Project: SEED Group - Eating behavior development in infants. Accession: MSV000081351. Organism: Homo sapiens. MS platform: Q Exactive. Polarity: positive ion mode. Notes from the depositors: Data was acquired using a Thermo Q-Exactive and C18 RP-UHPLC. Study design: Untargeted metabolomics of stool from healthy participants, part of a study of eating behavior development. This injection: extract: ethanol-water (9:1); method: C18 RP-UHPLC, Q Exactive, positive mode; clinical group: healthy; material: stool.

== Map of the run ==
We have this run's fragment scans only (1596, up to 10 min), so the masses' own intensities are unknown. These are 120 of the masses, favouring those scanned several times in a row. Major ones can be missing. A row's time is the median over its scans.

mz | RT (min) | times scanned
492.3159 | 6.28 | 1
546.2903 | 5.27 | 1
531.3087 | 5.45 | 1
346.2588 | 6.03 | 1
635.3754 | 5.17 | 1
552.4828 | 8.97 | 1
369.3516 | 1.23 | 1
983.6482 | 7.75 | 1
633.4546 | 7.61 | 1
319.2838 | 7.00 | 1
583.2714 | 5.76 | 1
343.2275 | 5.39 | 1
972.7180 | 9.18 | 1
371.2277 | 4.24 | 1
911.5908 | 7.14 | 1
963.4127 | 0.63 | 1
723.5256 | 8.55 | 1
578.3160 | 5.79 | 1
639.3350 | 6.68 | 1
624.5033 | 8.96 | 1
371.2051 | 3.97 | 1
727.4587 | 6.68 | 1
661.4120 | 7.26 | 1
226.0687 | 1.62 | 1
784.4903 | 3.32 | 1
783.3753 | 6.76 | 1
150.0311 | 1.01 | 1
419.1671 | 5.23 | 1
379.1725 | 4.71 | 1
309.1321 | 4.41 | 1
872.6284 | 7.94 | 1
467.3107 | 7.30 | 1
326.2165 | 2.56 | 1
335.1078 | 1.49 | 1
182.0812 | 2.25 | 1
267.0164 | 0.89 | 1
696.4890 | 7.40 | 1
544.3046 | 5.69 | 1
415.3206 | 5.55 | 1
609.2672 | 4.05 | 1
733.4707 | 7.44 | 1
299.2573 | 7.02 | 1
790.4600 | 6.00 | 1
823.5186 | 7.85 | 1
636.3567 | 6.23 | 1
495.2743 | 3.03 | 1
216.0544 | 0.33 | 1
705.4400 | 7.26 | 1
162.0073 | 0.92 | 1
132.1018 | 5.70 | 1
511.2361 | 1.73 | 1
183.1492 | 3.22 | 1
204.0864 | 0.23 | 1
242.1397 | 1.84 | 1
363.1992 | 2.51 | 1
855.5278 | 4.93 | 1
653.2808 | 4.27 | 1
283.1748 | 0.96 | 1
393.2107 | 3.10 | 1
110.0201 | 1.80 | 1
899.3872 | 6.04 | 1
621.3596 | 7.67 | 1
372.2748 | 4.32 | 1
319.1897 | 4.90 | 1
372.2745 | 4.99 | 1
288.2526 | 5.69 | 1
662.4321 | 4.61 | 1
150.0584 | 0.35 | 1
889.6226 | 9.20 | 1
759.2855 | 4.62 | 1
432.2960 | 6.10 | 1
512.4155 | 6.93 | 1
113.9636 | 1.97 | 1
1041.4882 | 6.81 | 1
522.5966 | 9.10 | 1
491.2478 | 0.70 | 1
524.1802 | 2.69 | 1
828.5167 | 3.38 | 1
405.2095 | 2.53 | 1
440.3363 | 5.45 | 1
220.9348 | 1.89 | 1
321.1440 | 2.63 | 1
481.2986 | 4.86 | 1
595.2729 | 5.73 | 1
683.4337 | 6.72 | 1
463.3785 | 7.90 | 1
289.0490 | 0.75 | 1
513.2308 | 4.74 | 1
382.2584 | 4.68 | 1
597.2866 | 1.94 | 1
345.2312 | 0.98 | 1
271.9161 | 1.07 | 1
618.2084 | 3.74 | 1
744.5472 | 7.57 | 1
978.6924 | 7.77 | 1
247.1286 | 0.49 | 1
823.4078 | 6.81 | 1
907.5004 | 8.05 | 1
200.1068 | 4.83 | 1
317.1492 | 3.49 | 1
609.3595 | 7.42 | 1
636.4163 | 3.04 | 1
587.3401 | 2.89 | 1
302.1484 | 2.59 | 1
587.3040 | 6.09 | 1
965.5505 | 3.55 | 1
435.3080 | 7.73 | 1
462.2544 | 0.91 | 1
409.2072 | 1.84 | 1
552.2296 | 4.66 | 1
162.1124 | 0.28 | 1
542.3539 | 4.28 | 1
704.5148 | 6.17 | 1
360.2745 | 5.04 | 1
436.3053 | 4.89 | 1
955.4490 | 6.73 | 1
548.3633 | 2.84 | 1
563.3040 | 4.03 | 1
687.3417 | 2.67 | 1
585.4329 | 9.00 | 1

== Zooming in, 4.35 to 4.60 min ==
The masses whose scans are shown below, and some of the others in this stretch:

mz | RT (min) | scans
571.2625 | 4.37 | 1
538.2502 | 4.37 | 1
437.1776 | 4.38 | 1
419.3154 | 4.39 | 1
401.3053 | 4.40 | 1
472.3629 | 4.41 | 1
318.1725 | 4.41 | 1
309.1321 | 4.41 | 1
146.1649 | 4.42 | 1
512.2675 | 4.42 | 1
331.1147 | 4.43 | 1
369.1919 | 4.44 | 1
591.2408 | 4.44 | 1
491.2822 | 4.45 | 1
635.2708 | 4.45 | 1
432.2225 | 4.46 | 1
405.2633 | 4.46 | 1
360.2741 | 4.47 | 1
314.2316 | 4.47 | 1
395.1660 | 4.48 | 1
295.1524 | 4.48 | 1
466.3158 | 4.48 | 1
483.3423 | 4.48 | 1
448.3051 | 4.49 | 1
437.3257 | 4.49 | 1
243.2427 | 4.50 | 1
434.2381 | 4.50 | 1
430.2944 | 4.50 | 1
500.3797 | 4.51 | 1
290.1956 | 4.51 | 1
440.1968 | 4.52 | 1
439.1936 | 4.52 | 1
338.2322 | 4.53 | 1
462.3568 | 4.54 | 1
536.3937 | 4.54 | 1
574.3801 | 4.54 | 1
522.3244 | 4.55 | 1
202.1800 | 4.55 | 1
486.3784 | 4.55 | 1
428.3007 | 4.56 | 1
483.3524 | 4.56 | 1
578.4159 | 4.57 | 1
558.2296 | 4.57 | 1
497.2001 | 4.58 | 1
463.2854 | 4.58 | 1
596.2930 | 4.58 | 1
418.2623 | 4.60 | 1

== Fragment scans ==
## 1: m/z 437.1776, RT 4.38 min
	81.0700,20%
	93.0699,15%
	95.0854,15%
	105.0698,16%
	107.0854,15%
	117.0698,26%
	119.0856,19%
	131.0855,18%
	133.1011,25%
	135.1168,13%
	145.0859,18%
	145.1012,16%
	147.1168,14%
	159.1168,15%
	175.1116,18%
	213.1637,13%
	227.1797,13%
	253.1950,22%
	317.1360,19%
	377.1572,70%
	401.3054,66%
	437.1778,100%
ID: Ion C20H30NaO9+, likely [M+Na]+ of C20H30O9; structure open. Confidence 0.99. Likely class: Carboxylic acids and derivatives.
Annotated peaks: 437.1778: C20H30NaO9+ precursor; 377.1572: C18H26NaO7+ loss of C2H4O2; 317.1360: C16H22NaO5+ loss of C4H8O4; 227.1797: C17H23+; 213.1637: C16H21+; 175.1116: C12H15O+; 159.1168: C12H15+; 147.1168: C11H15+; 145.1012: C11H13+; 145.0859: C7H13O3+; 135.1168: C10H15+; 131.0855: C10H11+; 119.0856: C9H11+; 117.0698: C9H9+; 107.0854: C8H11+; 105.0698: C8H9+; 95.0854: C7H11+; 93.0699: C7H9+; 81.0700: C6H9+

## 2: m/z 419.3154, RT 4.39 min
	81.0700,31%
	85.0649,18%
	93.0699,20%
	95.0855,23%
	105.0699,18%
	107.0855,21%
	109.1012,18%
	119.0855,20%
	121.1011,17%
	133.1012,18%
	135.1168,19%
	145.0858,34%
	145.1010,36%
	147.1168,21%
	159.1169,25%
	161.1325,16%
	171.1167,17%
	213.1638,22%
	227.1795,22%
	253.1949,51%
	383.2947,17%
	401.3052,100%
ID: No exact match. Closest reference: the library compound, CC(CCC(O)CCO)C1CCC2C3C(O)CC4CC(O)CCC4(C)C3CC(O)C12C ([M+H-2H2O]+ 403.3207), shifted by +15.9949 (+O). That gives C26H43O4+. The link is tentative.
Annotated peaks: 401.3052: C26H41O3+ loss of H2O; 383.2947: C26H39O2+ loss of 2 H2O; 227.1795: C17H23+ loss of C9H20O4; 213.1638: C16H21+; 171.1167: C13H15+; 161.1325: C12H17+; 159.1169: C12H15+; 147.1168: C11H15+; 145.1010: C11H13+; 135.1168: C10H15+; 121.1011: C9H13+; 119.0855: C9H11+; 109.1012: C8H13+; 107.0855: C8H11+; 105.0699: C8H9+; 95.0855: C7H11+

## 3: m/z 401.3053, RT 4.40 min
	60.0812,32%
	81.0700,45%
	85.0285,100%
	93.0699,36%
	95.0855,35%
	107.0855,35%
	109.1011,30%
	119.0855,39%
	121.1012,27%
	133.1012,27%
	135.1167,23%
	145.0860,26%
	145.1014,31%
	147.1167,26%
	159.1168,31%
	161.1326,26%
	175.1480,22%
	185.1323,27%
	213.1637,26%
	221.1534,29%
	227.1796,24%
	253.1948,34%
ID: Fragments with one fitting formula: 161.1326 C12H17+, 159.1168 C12H15+, 147.1167 C11H15+, 145.1014 C11H13+, 145.0860 C7H13O3+, 135.1167 C10H15+, 121.1012 C9H13+, 119.0855 C9H11+, 109.1011 C8H13+, 107.0855 C8H11+, 95.0855 C7H11+, 93.0699 C7H9+, 85.0285 C4H5O2+, 81.0700 C6H9+, 60.0812 C3H10N+.

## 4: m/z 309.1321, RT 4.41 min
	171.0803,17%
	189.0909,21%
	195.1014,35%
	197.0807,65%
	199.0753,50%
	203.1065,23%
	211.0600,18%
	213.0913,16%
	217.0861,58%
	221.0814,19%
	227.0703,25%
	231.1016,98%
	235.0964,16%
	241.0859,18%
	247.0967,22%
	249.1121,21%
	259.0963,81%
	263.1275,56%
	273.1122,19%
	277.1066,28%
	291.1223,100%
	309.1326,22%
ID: Formula C16H20O6 ([M+H]+), rings plus double bonds: 7. No structure assigned.
Annotated peaks: 309.1326: C16H21O6+ precursor; 291.1223: C16H19O5+ loss of H2O; 277.1066: C15H17O5+ loss of CH4O; 273.1122: C16H17O4+ loss of 2 H2O; 263.1275: C15H19O4+ loss of CH2O2; 259.0963: C15H15O4+; 249.1121: C14H17O4+ loss of C2H4O2; 247.0967: C14H15O4+ loss of C2H6O2; 241.0859: C15H13O3+; 235.0964: C13H15O4+ loss of C3H6O2; 231.1016: C14H15O3+ loss of C2H6O3; 227.0703: C14H11O3+; 221.0814: C12H13O4+ loss of C4H8O2; 217.0861: C13H13O3+ loss of C3H8O3; 213.0913: C14H13O2+; 211.0600: C10H11O5+ loss of C6H10O; 203.1065: C13H15O2+ loss of C3H6O4; 199.0753: C13H11O2+; 197.0807: C10H13O4+ loss of C6H8O2; 195.1014: C11H15O3+ loss of C5H6O3; 189.0909: C12H13O2+ loss of C4H8O4; 171.0803: C12H11O+ loss of C4H10O5

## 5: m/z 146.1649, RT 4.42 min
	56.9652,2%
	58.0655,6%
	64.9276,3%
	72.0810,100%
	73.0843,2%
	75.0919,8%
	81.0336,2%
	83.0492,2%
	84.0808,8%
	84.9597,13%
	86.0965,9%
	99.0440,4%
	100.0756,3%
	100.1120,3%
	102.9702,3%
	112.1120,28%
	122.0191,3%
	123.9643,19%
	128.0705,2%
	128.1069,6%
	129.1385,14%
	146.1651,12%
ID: Best structure, with high confidence: spermidine, NCCCCNCCCN (C7H19N3, [M+H]+). A better scan would help confirm this. Confidence 0.91.
Annotated peaks: 146.1651: C7H20N3+ precursor; 129.1385: C7H17N2+ loss of NH3; 86.0965: C5H12N+ loss of C2H8N2; 75.0919: C3H11N2+ loss of C4H9N; 72.0810: C4H10N+ loss of C3H10N2; 58.0655: C3H8N+ loss of C4H12N2
Structure candidates for C7H19N3 [M+H]+, most likely first: 0.91 spermidine, NCCCCNCCCN; 0.09 other

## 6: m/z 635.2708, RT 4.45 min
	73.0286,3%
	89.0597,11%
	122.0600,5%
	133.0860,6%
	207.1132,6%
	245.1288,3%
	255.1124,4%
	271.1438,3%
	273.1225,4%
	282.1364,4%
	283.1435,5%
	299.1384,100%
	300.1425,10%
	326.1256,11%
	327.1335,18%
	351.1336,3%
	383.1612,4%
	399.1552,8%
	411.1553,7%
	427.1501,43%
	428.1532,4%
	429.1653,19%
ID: Ion C33H39N4O9+, likely [M+H]+ of C33H38N4O9; structure open. Confidence 0.77.
Annotated peaks: 429.1653: C22H25N2O7+; 427.1501: C22H23N2O7+; 411.1553: C22H23N2O6+; 399.1552: C21H23N2O6+; 327.1335: C18H19N2O4+; 326.1256: C18H18N2O4+•; 299.1384: C17H19N2O3+; 283.1435: C17H19N2O2+; 273.1225: C15H17N2O3+; 255.1124: C15H15N2O2+; 207.1132: C11H15N2O2+; 122.0600: C7H8NO+
Structure candidates for C33H38N4O9 [M+H]+, most likely first: 0.06 Cc1c(C=C2NC(=O)C(C(O)CO)=C2CO)[nH]c(CC2=C(CCC(=O)O)C3(C)CC=C4C(=CC3=N2)NC(=O)C4C)c1CCC(=O)O (in silico); 0.04 C=CC1=C(C)C(=Cc2[nH]c(CC3=C(C(O)CC(=O)O)C4(C)CC(O)C5(O)C(=CC4=N3)NC(=O)C5C)c(CCC(=O)O)c2C)NC1=O (in silico); 0.90 other

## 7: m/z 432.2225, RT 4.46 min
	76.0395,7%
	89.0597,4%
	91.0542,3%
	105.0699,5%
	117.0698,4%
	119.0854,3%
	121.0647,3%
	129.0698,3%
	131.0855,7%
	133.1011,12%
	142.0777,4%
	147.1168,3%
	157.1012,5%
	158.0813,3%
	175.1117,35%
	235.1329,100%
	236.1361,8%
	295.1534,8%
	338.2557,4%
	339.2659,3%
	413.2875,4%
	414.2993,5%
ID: Comes out with scan 1, and together they fit one molecule, C20H30O9, as [M+Na]+ there and [M+NH4]+ here. The ion is then C20H34NO9+.
Annotated peaks: 295.1534: C16H23O5+ loss of C4H11NO4; 235.1329: C14H19O3+ loss of C6H15NO6; 175.1117: C12H15O+; 157.1012: C12H13+; 131.0855: C10H11+; 117.0698: C9H9+; 105.0699: C8H9+; 89.0597: C4H9O2+

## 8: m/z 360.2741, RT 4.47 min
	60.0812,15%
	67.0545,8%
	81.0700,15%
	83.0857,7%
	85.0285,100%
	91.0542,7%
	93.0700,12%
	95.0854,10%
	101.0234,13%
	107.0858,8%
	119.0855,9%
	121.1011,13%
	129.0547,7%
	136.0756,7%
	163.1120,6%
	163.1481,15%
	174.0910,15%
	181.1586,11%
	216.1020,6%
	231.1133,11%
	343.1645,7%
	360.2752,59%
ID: CAR 12:0;O, C19H37NO5, [M+H]+; acylcarnitine by its class-specific fragments. The places of the oxygens and of any double bond are not determined.
Annotated peaks: 360.2752: C19H38NO5+ precursor; 181.1586: C12H21O+ loss of C7H17NO4; 174.0910: C11H12NO+; 163.1481: C12H19+; 163.1120: C11H15O+; 136.0756: C8H10NO+; 129.0547: C6H9O3+; 121.1011: C9H13+; 119.0855: C9H11+; 107.0858: C8H11+; 101.0234: C4H5O3+; 95.0854: C7H11+; 93.0700: C7H9+; 91.0542: C7H7+; 85.0285: C4H5O2+; 83.0857: C6H11+; 81.0700: C6H9+; 67.0545: C5H7+; 60.0812: C3H10N+

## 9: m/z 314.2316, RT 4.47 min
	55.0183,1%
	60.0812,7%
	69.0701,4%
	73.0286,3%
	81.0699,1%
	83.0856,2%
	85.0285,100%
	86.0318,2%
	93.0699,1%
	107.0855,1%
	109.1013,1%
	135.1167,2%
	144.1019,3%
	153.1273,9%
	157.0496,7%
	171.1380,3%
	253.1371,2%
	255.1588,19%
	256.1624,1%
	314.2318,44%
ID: CAR 10:1, C17H31NO4, [M+H]+; acylcarnitine by its class-specific fragments. The chain is known only by its carbons and double bonds.
Annotated peaks: 314.2318: C17H32NO4+ precursor; 255.1588: C14H23O4+ loss of C3H9N; 157.0496: C7H9O4+ loss of C10H23N; 153.1273: C10H17O+ loss of C7H15NO3; 85.0285: C4H5O2+; 60.0812: C3H10N+

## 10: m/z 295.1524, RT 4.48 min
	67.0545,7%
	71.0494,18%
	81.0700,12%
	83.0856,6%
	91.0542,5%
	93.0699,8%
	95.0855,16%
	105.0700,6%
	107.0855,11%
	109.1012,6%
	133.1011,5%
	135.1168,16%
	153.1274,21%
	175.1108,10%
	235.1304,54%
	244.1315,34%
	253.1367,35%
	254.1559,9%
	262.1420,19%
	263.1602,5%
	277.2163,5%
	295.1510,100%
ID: Ion C14H24NaO5+, likely [M+Na]+ of C14H24O5; structure open. Confidence 0.90.
Annotated peaks: 295.1510: C14H24NaO5+ precursor; 235.1304: C12H20NaO3+ loss of C2H4O2; 175.1108: C12H15O+; 153.1274: C10H17O+ loss of C4H7NaO4; 135.1168: C10H15+ loss of C4H9NaO5; 109.1012: C8H13+ loss of C6H11NaO5; 107.0855: C8H11+ loss of C6H13NaO5; 105.0700: C8H9+; 95.0855: C7H11+; 93.0699: C7H9+; 91.0542: C7H7+; 83.0856: C6H11+; 81.0700: C6H9+; 71.0494: C4H7O+; 67.0545: C5H7+
Structure candidates for C14H24O5 [M+Na]+, most likely first: 0.08 CC(=O)OC1CC(C(C)(C)O)C(OC(C)=O)CC1C; 0.03 [(E)-6-acetyloxy-7-hydroxy-3,7-dimethyloct-2-enyl] acetate, CC(=O)OCC=C(C)CCC(OC(C)=O)C(C)(C)O; 0.89 other

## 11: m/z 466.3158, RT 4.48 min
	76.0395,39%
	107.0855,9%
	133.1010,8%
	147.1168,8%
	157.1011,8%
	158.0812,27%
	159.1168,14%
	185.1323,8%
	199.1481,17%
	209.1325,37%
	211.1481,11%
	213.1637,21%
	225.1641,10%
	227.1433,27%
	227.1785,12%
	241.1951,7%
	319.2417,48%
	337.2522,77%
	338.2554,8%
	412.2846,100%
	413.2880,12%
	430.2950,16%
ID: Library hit: glycocholic acid; C26H43NO6; [M+H]+; CC(CCC(=O)NCC(=O)O)C1CCC2C3C(O)CC4CC(O)CCC4(C)C3CC(O)C12C. A positional isomer or stereoisomer could give the same spectrum.
Annotated peaks: 430.2950: C26H40NO4+ loss of 2 H2O; 412.2846: C26H38NO3+ loss of 3 H2O; 337.2522: C24H33O+; 319.2417: C24H31+; 241.1951: C18H25+; 227.1785: C17H23+; 227.1433: C16H19O+; 225.1641: C17H21+; 213.1637: C16H21+; 211.1481: C16H19+; 209.1325: C16H17+; 199.1481: C15H19+; 185.1323: C14H17+; 159.1168: C12H15+; 158.0812: C7H12NO3+; 157.1011: C12H13+; 147.1168: C11H15+; 107.0855: C8H11+; 76.0395: C2H6NO2+

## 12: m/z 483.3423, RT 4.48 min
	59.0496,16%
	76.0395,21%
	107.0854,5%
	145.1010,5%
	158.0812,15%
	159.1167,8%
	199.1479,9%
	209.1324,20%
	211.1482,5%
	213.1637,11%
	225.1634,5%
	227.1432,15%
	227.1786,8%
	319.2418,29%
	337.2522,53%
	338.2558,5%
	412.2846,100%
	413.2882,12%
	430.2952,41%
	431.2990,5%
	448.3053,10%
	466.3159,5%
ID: Elutes with scan 11, and the two masses fit one molecule, C26H43NO6, as [M+H]+ there and [M+NH4]+ here. Putatively glycocholic acid (C26H43NO6, [M+NH4]+): CC12C(O)CC3C(C(O)CC4CC(O)CCC43C)C1CCC2C(C)CCC(=O)NCC(=O)O No standard was run, so an isomer is possible.
Annotated peaks: 430.2952: C26H40NO4+ loss of 2 H2O + NH3; 412.2846: C26H38NO3+; 337.2522: C24H33O+; 319.2418: C24H31+; 227.1786: C17H23+; 227.1432: C16H19O+; 225.1634: C17H21+; 213.1637: C16H21+; 211.1482: C16H19+; 209.1324: C16H17+; 199.1479: C15H19+; 159.1167: C12H15+; 158.0812: C7H12NO3+; 145.1010: C11H13+; 107.0854: C8H11+; 76.0395: C2H6NO2+

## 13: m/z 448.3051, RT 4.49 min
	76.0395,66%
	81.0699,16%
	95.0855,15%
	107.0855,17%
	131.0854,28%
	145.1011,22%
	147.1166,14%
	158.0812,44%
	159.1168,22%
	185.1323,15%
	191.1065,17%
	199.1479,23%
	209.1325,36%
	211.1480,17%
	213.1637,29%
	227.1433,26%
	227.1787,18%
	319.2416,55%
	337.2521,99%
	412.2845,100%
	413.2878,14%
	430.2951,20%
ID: Appears at about the same time as scan 11, and together they fit one molecule, C26H43NO6, as [M+H]+ there and [M+H-H2O]+ here. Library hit: glycocholic acid; C26H43NO6; [M+H-H2O]+; CC(CCC(=O)NCC(=O)O)C1CCC2C3C(O)CC4CC(O)CCC4(C)C3CC(O)C12C.
Annotated peaks: 430.2951: C26H40NO4+ loss of H2O; 412.2845: C26H38NO3+ loss of 2 H2O; 337.2521: C24H33O+; 319.2416: C24H31+; 227.1787: C17H23+; 227.1433: C16H19O+; 213.1637: C16H21+; 211.1480: C16H19+; 209.1325: C16H17+; 199.1479: C15H19+; 185.1323: C14H17+; 159.1168: C12H15+; 158.0812: C7H12NO3+; 147.1166: C11H15+; 145.1011: C11H13+; 131.0854: C10H11+; 107.0855: C8H11+; 95.0855: C7H11+; 81.0699: C6H9+; 76.0395: C2H6NO2+

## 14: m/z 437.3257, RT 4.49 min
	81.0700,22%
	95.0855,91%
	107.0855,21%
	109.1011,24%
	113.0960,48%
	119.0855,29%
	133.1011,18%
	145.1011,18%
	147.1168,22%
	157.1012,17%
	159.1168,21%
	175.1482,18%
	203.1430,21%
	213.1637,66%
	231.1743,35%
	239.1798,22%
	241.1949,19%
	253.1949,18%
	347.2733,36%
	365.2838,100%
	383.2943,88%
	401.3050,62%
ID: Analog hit: 5beta-Bufol | CC(CCCC(C)(O)CO)C1CCC2C3C(O)CC4CC(O)CCC4(C)C3CC(O)C12C | [M+H-H2O]+ | delta +1.9793 | +O -CH2. Ion formula C26H45O5+. The link is tentative.
Annotated peaks: 401.3050: C26H41O3+ loss of 2 H2O; 383.2943: C26H39O2+ loss of 3 H2O; 365.2838: C26H37O+; 239.1798: C18H23+; 231.1743: C16H23O+; 213.1637: C16H21+; 203.1430: C14H19O+; 175.1482: C13H19+; 159.1168: C12H15+; 157.1012: C12H13+; 147.1168: C11H15+; 145.1011: C11H13+; 119.0855: C9H11+; 109.1011: C8H13+; 107.0855: C8H11+; 95.0855: C7H11+

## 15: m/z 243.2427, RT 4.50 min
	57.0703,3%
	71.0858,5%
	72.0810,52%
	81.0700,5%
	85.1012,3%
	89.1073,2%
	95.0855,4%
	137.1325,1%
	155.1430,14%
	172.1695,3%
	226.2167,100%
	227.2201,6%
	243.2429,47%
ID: Ion C14H31N2O+, likely [M+H]+ of C14H30N2O; structure open. Confidence 0.99.
Annotated peaks: 243.2429: C14H31N2O+ precursor; 226.2167: C14H28NO+ loss of NH3; 155.1430: C10H19O+ loss of C4H12N2; 81.0700: C6H9+; 72.0810: C4H10N+ loss of C10H21NO; 71.0858: C5H11+ loss of C9H20N2O
Structure candidates for C14H30N2O [M+H]+, most likely first: 0.12 N-(4-aminobutyl)decanamide, CCCCCCCCCC(=O)NCCCCN (in silico); 0.88 other

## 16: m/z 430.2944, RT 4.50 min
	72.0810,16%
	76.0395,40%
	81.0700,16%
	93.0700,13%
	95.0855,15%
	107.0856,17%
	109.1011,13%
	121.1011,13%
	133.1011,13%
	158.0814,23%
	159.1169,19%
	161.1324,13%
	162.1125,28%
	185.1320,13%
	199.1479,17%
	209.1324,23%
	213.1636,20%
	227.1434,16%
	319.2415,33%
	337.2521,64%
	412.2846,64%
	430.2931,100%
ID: Elutes with scan 11, and the two masses fit one molecule, C26H43NO6, as [M+H]+ there and [M+H-2H2O]+ here. So this ion is probably C26H40NO4+.
Annotated peaks: 430.2931: C26H40NO4+ precursor; 412.2846: C26H38NO3+ loss of H2O; 337.2521: C24H33O+ loss of C2H7NO3; 319.2415: C24H31+; 227.1434: C16H19O+; 213.1636: C16H21+; 209.1324: C16H17+; 199.1479: C15H19+; 185.1320: C14H17+; 162.1125: C7H16NO3+; 161.1324: C12H17+; 159.1169: C12H15+; 158.0814: C7H12NO3+; 121.1011: C9H13+; 109.1011: C8H13+; 107.0856: C8H11+; 95.0855: C7H11+; 93.0700: C7H9+; 81.0700: C6H9+; 76.0395: C2H6NO2+; 72.0810: C4H10N+

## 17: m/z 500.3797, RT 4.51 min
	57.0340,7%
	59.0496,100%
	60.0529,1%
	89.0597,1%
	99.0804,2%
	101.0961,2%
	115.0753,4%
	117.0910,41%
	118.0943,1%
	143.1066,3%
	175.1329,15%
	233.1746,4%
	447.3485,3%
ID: [M+NH4]+ of C24H50O9, probably PPG (8), CC(O)COC(C)COC(C)COC(C)COC(C)COC(C)COC(C)COC(C)CO. Confidence 0.72. Likely class: Organooxygen compounds.
Annotated peaks: 233.1746: C12H25O4+; 175.1329: C9H19O3+; 117.0910: C6H13O2+; 59.0496: C3H7O+; 57.0340: C3H5O+
Structure candidates for C24H50O9 [M+NH4]+, most likely first: 0.72 PPG (8), CC(O)COC(C)COC(C)COC(C)COC(C)COC(C)COC(C)COC(C)CO; 0.06 CC(O)COC(C)COC(C)COC(C)COCC(C)OCC(C)OCC(C)OCC(C)O; 0.22 other

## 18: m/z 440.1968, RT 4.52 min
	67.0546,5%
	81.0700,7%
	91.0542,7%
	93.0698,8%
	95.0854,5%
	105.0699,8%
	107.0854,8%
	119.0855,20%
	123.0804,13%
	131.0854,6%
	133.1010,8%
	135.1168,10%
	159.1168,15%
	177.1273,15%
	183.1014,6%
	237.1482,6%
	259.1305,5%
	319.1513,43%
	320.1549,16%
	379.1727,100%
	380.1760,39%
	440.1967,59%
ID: Ion C20H32NaO9+, likely [M+Na]+ of C20H32O9; structure open. What was isolated is the M+1 isotope of that ion. Confidence 0.89.

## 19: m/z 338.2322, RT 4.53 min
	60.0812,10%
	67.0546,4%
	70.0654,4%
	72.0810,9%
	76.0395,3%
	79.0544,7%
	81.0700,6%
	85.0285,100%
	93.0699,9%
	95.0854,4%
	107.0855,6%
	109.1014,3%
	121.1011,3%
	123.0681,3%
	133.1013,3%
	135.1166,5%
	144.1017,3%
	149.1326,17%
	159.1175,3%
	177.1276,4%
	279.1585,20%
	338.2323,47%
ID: [M+H]+ of CAR 12:3, C19H31NO4 (rule-based lipid annotation).
Annotated peaks: 338.2323: C19H32NO4+ precursor; 279.1585: C16H23O4+ loss of C3H9N; 177.1276: C12H17O+ loss of C7H15NO3; 149.1326: C11H17+ loss of C8H15NO4; 135.1166: C10H15+; 107.0855: C8H11+; 95.0854: C7H11+; 93.0699: C7H9+; 85.0285: C4H5O2+; 81.0700: C6H9+; 79.0544: C6H7+; 72.0810: C4H10N+; 60.0812: C3H10N+

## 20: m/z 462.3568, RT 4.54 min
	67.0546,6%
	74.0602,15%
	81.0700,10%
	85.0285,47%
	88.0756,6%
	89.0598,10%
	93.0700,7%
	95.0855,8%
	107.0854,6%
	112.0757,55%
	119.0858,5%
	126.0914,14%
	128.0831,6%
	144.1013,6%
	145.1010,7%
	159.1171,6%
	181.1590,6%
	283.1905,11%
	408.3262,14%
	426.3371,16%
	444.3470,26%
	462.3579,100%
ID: Tentative composition C28H48NO4+. Confidence 0.84.
Annotated peaks: 462.3579: C28H48NO4+ precursor; 444.3470: C28H46NO3+ loss of H2O; 426.3371: C28H44NO2+ loss of 2 H2O; 408.3262: C28H42NO+ loss of 3 H2O; 283.1905: C16H27O4+ loss of C12H21N; 181.1590: C12H21O+; 159.1171: C12H15+; 145.1010: C11H13+; 144.1013: C7H14NO2+; 126.0914: C7H12NO+; 119.0858: C9H11+; 112.0757: C6H10NO+; 107.0854: C8H11+; 95.0855: C7H11+; 93.0700: C7H9+; 88.0756: C4H10NO+; 85.0285: C4H5O2+; 81.0700: C6H9+; 74.0602: C3H8NO+; 67.0546: C5H7+

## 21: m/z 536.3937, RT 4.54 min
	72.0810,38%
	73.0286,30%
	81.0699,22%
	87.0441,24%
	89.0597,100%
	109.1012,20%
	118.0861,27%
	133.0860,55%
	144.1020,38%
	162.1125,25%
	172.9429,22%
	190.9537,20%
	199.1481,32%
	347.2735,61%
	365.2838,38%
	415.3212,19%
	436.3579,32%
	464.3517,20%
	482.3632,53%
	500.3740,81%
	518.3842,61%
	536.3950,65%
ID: Ion C31H54NO6+, likely [M+H]+ of C31H53NO6; structure open. Confidence 0.88. Likely class: Steroids and steroid derivatives.
Annotated peaks: 536.3950: C31H54NO6+ precursor; 518.3842: C31H52NO5+ loss of H2O; 500.3740: C31H50NO4+ loss of 2 H2O; 482.3632: C31H48NO3+ loss of 3 H2O; 464.3517: C31H46NO2+; 436.3579: C30H46NO+; 415.3212: C27H43O3+ loss of C4H11NO3; 199.1481: C15H19+; 162.1125: C7H16NO3+; 144.1020: C7H14NO2+; 118.0861: C5H12NO2+; 109.1012: C8H13+; 87.0441: C4H7O2+; 81.0699: C6H9+; 73.0286: C3H5O2+; 72.0810: C4H10N+
Structure candidates for C31H53NO6 [M+H]+, most likely first: 0.14 CC(C)C(NC(=O)CCCCC(C)C1CCC2C3C(O)CC4CC(O)CCC4(C)C3CC(O)C12C)C(=O)O (in silico); 0.03 CC(CCCC(C)C1CCC2C1C(O)CC1C2C(O)CC2CC(O)CCC21C)C(=O)NC(C(=O)O)C(C)C (in silico); 0.03 CCC(CC(C)C1CCC2C3C(O)CC4CC(O)CCC4(C)C3CC(O)C12C)C(=O)NC(C(=O)O)C(C)C (in silico); 0.80 other

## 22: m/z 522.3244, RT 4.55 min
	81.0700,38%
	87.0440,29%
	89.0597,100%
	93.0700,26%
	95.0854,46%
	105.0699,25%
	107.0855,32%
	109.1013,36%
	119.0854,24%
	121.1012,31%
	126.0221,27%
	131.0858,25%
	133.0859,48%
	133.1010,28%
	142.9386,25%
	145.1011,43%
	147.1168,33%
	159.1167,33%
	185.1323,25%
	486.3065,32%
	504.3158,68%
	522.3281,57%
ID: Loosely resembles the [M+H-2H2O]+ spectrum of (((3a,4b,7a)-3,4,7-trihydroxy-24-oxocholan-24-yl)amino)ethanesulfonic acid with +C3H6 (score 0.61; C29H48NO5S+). Formula candidates: C25H48NO10+, score 0.39. Neutral losses: H2O to 504.3158. Fragments with one fitting formula: 159.1167 C12H15+, 147.1168 C11H15+, 145.1011 C11H13+, 131.0858 C10H11+, 121.1012 C9H13+, 119.0854 C9H11+, 109.1013 C8H13+, 107.0855 C8H11+, 105.0699 C8H9+, 95.0854 C7H11+, 93.0700 C7H9+, 89.0597 C4H9O2+, 87.0440 C4H7O2+, 81.0700 C6H9+.

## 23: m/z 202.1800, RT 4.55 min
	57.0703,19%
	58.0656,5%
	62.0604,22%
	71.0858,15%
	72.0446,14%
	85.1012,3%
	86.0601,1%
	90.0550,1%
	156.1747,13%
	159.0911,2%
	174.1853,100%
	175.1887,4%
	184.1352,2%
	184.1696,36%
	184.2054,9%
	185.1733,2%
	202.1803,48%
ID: Ion C11H24NO2+, likely [M+H]+ of C11H23NO2; structure open. Confidence 0.99.
Annotated peaks: 202.1803: C11H24NO2+ precursor; 184.1696: C11H22NO+ loss of H2O; 174.1853: C10H24NO+ loss of CO; 156.1747: C10H22N+ loss of CH2O2; 72.0446: C3H6NO+ loss of C8H18O; 71.0858: C5H11+ loss of C6H13NO2; 62.0604: C2H8NO+ loss of C9H16O; 58.0656: C3H8N+ loss of C8H16O2; 57.0703: C4H9+ loss of C7H15NO2
Structure candidates for C11H23NO2 [M+H]+, most likely first: 0.19 CCCCCCCCN(C=O)CCO (in silico); 0.81 other

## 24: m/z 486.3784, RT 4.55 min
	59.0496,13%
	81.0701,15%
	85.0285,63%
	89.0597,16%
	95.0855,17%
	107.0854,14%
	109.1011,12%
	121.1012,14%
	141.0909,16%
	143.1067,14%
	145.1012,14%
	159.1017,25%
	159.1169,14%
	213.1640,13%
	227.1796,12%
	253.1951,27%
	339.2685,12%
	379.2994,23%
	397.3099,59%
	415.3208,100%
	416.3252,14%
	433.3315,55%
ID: Level 3: CAR 20:1;O2 | C27H51NO6 | [M+H]+. The places of the oxygens and of any double bond are not determined.
Annotated peaks: 433.3315: C27H45O4+ loss of 2 H2O + NH3; 415.3208: C27H43O3+; 397.3099: C27H41O2+; 339.2685: C24H35O+; 253.1951: C19H25+; 227.1796: C17H23+; 213.1640: C16H21+; 159.1169: C12H15+; 159.1017: C8H15O3+; 145.1012: C11H13+; 143.1067: C8H15O2+; 141.0909: C8H13O2+; 121.1012: C9H13+; 109.1011: C8H13+; 107.0854: C8H11+; 95.0855: C7H11+; 85.0285: C4H5O2+; 81.0701: C6H9+; 59.0496: C3H7O+

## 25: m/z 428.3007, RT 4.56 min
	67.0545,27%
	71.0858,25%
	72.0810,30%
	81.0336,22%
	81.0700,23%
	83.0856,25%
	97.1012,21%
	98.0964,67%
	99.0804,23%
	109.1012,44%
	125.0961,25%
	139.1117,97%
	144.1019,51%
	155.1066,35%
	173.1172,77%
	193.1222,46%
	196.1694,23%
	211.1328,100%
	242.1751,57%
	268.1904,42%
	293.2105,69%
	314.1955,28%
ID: Tentative composition C23H42NO6+. Confidence 0.70.
Annotated peaks: 314.1955: C16H28NO5+ loss of C7H14O; 293.2105: C18H29O3+ loss of C5H13NO3; 268.1904: C15H26NO3+ loss of C8H16O3; 242.1751: C13H24NO3+ loss of C10H18O3; 211.1328: C12H19O3+; 196.1694: C12H22NO+; 193.1222: C12H17O2+; 173.1172: C9H17O3+; 155.1066: C9H15O2+; 144.1019: C7H14NO2+; 139.1117: C9H15O+; 125.0961: C8H13O+; 109.1012: C8H13+; 99.0804: C6H11O+; 98.0964: C6H12N+; 97.1012: C7H13+; 83.0856: C6H11+; 81.0700: C6H9+; 81.0336: C5H5O+; 72.0810: C4H10N+; 71.0858: C5H11+; 67.0545: C5H7+

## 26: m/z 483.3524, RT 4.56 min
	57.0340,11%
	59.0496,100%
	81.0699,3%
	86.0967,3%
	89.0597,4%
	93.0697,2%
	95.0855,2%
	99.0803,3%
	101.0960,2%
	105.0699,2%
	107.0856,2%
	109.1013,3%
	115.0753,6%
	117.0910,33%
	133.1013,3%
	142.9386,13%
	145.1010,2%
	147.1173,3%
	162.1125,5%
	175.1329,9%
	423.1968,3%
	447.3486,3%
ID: Appears at about the same time as scan 17, and together they fit one molecule, C24H50O9, as [M+NH4]+ there and [M+H]+ here. Tentative: PPG (8) (C24H50O9, [M+H]+), CC(O)COC(C)COC(C)COC(C)COC(C)COC(C)COC(C)COC(C)CO, or a close isomer.
Annotated peaks: 175.1329: C9H19O3+; 117.0910: C6H13O2+; 115.0753: C6H11O2+; 101.0960: C6H13O+; 99.0803: C6H11O+; 59.0496: C3H7O+; 57.0340: C3H5O+

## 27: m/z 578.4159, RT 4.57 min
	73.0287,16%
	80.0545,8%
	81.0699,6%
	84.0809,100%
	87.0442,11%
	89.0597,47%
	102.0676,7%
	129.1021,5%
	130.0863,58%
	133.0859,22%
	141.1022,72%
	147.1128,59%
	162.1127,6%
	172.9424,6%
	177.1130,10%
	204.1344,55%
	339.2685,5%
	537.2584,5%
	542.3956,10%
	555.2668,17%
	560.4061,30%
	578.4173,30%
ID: Ion C32H56N3O6+, likely [M+H]+ of C32H55N3O6; structure open. Confidence 0.97. Likely class: Steroids and steroid derivatives.
Annotated peaks: 578.4173: C32H56N3O6+ precursor; 560.4061: C32H54N3O5+ loss of H2O; 542.3956: C32H52N3O4+ loss of 2 H2O; 339.2685: C24H35O+; 204.1344: C8H18N3O3+; 162.1127: C7H16NO3+; 147.1128: C6H15N2O2+; 141.1022: C7H13N2O+; 130.0863: C6H12NO2+; 129.1021: C6H13N2O+; 87.0442: C4H7O2+; 84.0809: C5H10N+; 81.0699: C6H9+; 73.0287: C3H5O2+
Structure candidates for C32H55N3O6 [M+H]+, most likely first: 0.10 CC(CCC(=O)NCC(=O)O)C1CCC2C3C(O)CC4CC(NC(CCCCN)C(=O)O)CCC4(C)C3CCC12C; 0.06 CC(CCC(=O)NCC(=O)O)C1CCC2C3C(O)CC4CC(NCCCCC(N)C(=O)O)CCC4(C)C3CCC12C; 0.03 CC(CCC(=O)NCC(=O)NC(CCCCN)C(=O)O)C1CCC2C3CC(O)C4CC(O)CCC4(C)C3CCC12C (in silico); 0.81 other

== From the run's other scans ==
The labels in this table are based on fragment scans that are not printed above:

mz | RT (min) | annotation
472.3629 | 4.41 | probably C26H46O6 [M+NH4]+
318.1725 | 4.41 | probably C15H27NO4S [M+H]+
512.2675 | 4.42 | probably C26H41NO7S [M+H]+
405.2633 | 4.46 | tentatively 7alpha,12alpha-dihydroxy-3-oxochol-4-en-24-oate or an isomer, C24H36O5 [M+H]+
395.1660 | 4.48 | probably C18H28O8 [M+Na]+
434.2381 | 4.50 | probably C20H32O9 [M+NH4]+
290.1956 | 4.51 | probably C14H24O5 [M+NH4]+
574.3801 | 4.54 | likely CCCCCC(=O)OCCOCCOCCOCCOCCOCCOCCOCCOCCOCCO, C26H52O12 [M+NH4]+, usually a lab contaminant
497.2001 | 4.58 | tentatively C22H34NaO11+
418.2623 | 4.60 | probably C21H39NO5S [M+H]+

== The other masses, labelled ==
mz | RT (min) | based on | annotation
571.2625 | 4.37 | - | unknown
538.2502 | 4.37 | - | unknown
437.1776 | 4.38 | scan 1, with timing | probably [M+Na]+ of the molecule that gives 432.2225 (C20H30O9)
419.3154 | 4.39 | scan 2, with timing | probably [M+H-2H2O]+ of the molecule that gives 472.3629 (C26H46O6)
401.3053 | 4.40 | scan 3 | unknown
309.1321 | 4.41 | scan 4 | probably C16H20O6 [M+H]+
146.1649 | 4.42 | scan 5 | likely spermidine, C7H19N3 [M+H]+
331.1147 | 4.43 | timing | probably [M+Na]+ of the molecule that gives 309.1321 (C16H20O6)
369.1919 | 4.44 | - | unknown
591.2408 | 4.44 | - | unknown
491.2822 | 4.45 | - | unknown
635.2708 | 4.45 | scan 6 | probably C33H38N4O9 [M+H]+
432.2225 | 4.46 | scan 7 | probably C20H30O9 [M+NH4]+
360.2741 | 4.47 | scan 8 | CAR 12:0;O, C19H37NO5 [M+H]+
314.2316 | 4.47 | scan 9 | CAR 10:1, C17H31NO4 [M+H]+
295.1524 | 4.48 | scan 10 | probably C14H24O5 [M+Na]+
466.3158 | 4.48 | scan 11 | putatively glycocholic acid, C26H43NO6 [M+H]+
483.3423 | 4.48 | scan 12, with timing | probably [M+NH4]+ of the molecule that gives 466.3158 (putatively glycocholic acid)
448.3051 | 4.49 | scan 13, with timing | probably [M+H-H2O]+ of the molecule that gives 466.3158 (putatively glycocholic acid)
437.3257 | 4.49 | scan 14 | C26H45O5+
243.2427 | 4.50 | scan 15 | probably C14H30N2O [M+H]+
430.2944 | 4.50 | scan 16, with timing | probably [M+H-2H2O]+ of the molecule that gives 466.3158 (putatively glycocholic acid)
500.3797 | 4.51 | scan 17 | likely PPG (8), C24H50O9 [M+NH4]+, usually a lab contaminant
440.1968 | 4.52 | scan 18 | perhaps an isotope peak of C20H32NaO9+
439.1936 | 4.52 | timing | probably [M+Na]+ of the molecule that gives 434.2381 (C20H32O9)
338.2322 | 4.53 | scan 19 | CAR 12:3, C19H31NO4 [M+H]+
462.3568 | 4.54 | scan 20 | tentatively C28H48NO4+
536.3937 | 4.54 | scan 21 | probably C31H53NO6 [M+H]+
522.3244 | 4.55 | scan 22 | unknown
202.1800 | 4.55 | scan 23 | probably C11H23NO2 [M+H]+
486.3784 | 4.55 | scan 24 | CAR 20:1;O2, C27H51NO6 [M+H]+
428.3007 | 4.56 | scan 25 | tentatively C23H42NO6+
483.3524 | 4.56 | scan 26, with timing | probably [M+H]+ of the molecule that gives 500.3797 (likely PPG (8)), usually a lab contaminant
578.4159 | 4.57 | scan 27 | probably C32H55N3O6 [M+H]+
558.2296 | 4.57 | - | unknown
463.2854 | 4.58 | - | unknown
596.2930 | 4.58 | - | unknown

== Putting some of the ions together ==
- At 4.41 min, 2 masses probably come from one molecule, C26H46O6: 472.3629 [M+NH4]+ and 419.3154 [M+H-2H2O]+.
- At 4.41 min, 2 masses probably come from one molecule, C16H20O6: 309.1321 [M+H]+ and 331.1147 [M+Na]+.
- At 4.46 min, 2 masses probably come from one molecule, C20H30O9: 432.2225 [M+NH4]+ and 437.1776 [M+Na]+.
- At 4.48 min, 4 masses probably come from one molecule, putatively glycocholic acid (C26H43NO6): 466.3158 [M+H]+, 483.3423 [M+NH4]+, 448.3051 [M+H-H2O]+ and 430.2944 [M+H-2H2O]+.
- At 4.50 min, 2 masses probably come from one molecule, C20H32O9: 434.2381 [M+NH4]+ and 439.1936 [M+Na]+.
- At 4.51 min, 2 masses probably come from one molecule, likely PPG (8) (C24H50O9), usually a lab contaminant: 500.3797 [M+NH4]+ and 483.3524 [M+H]+.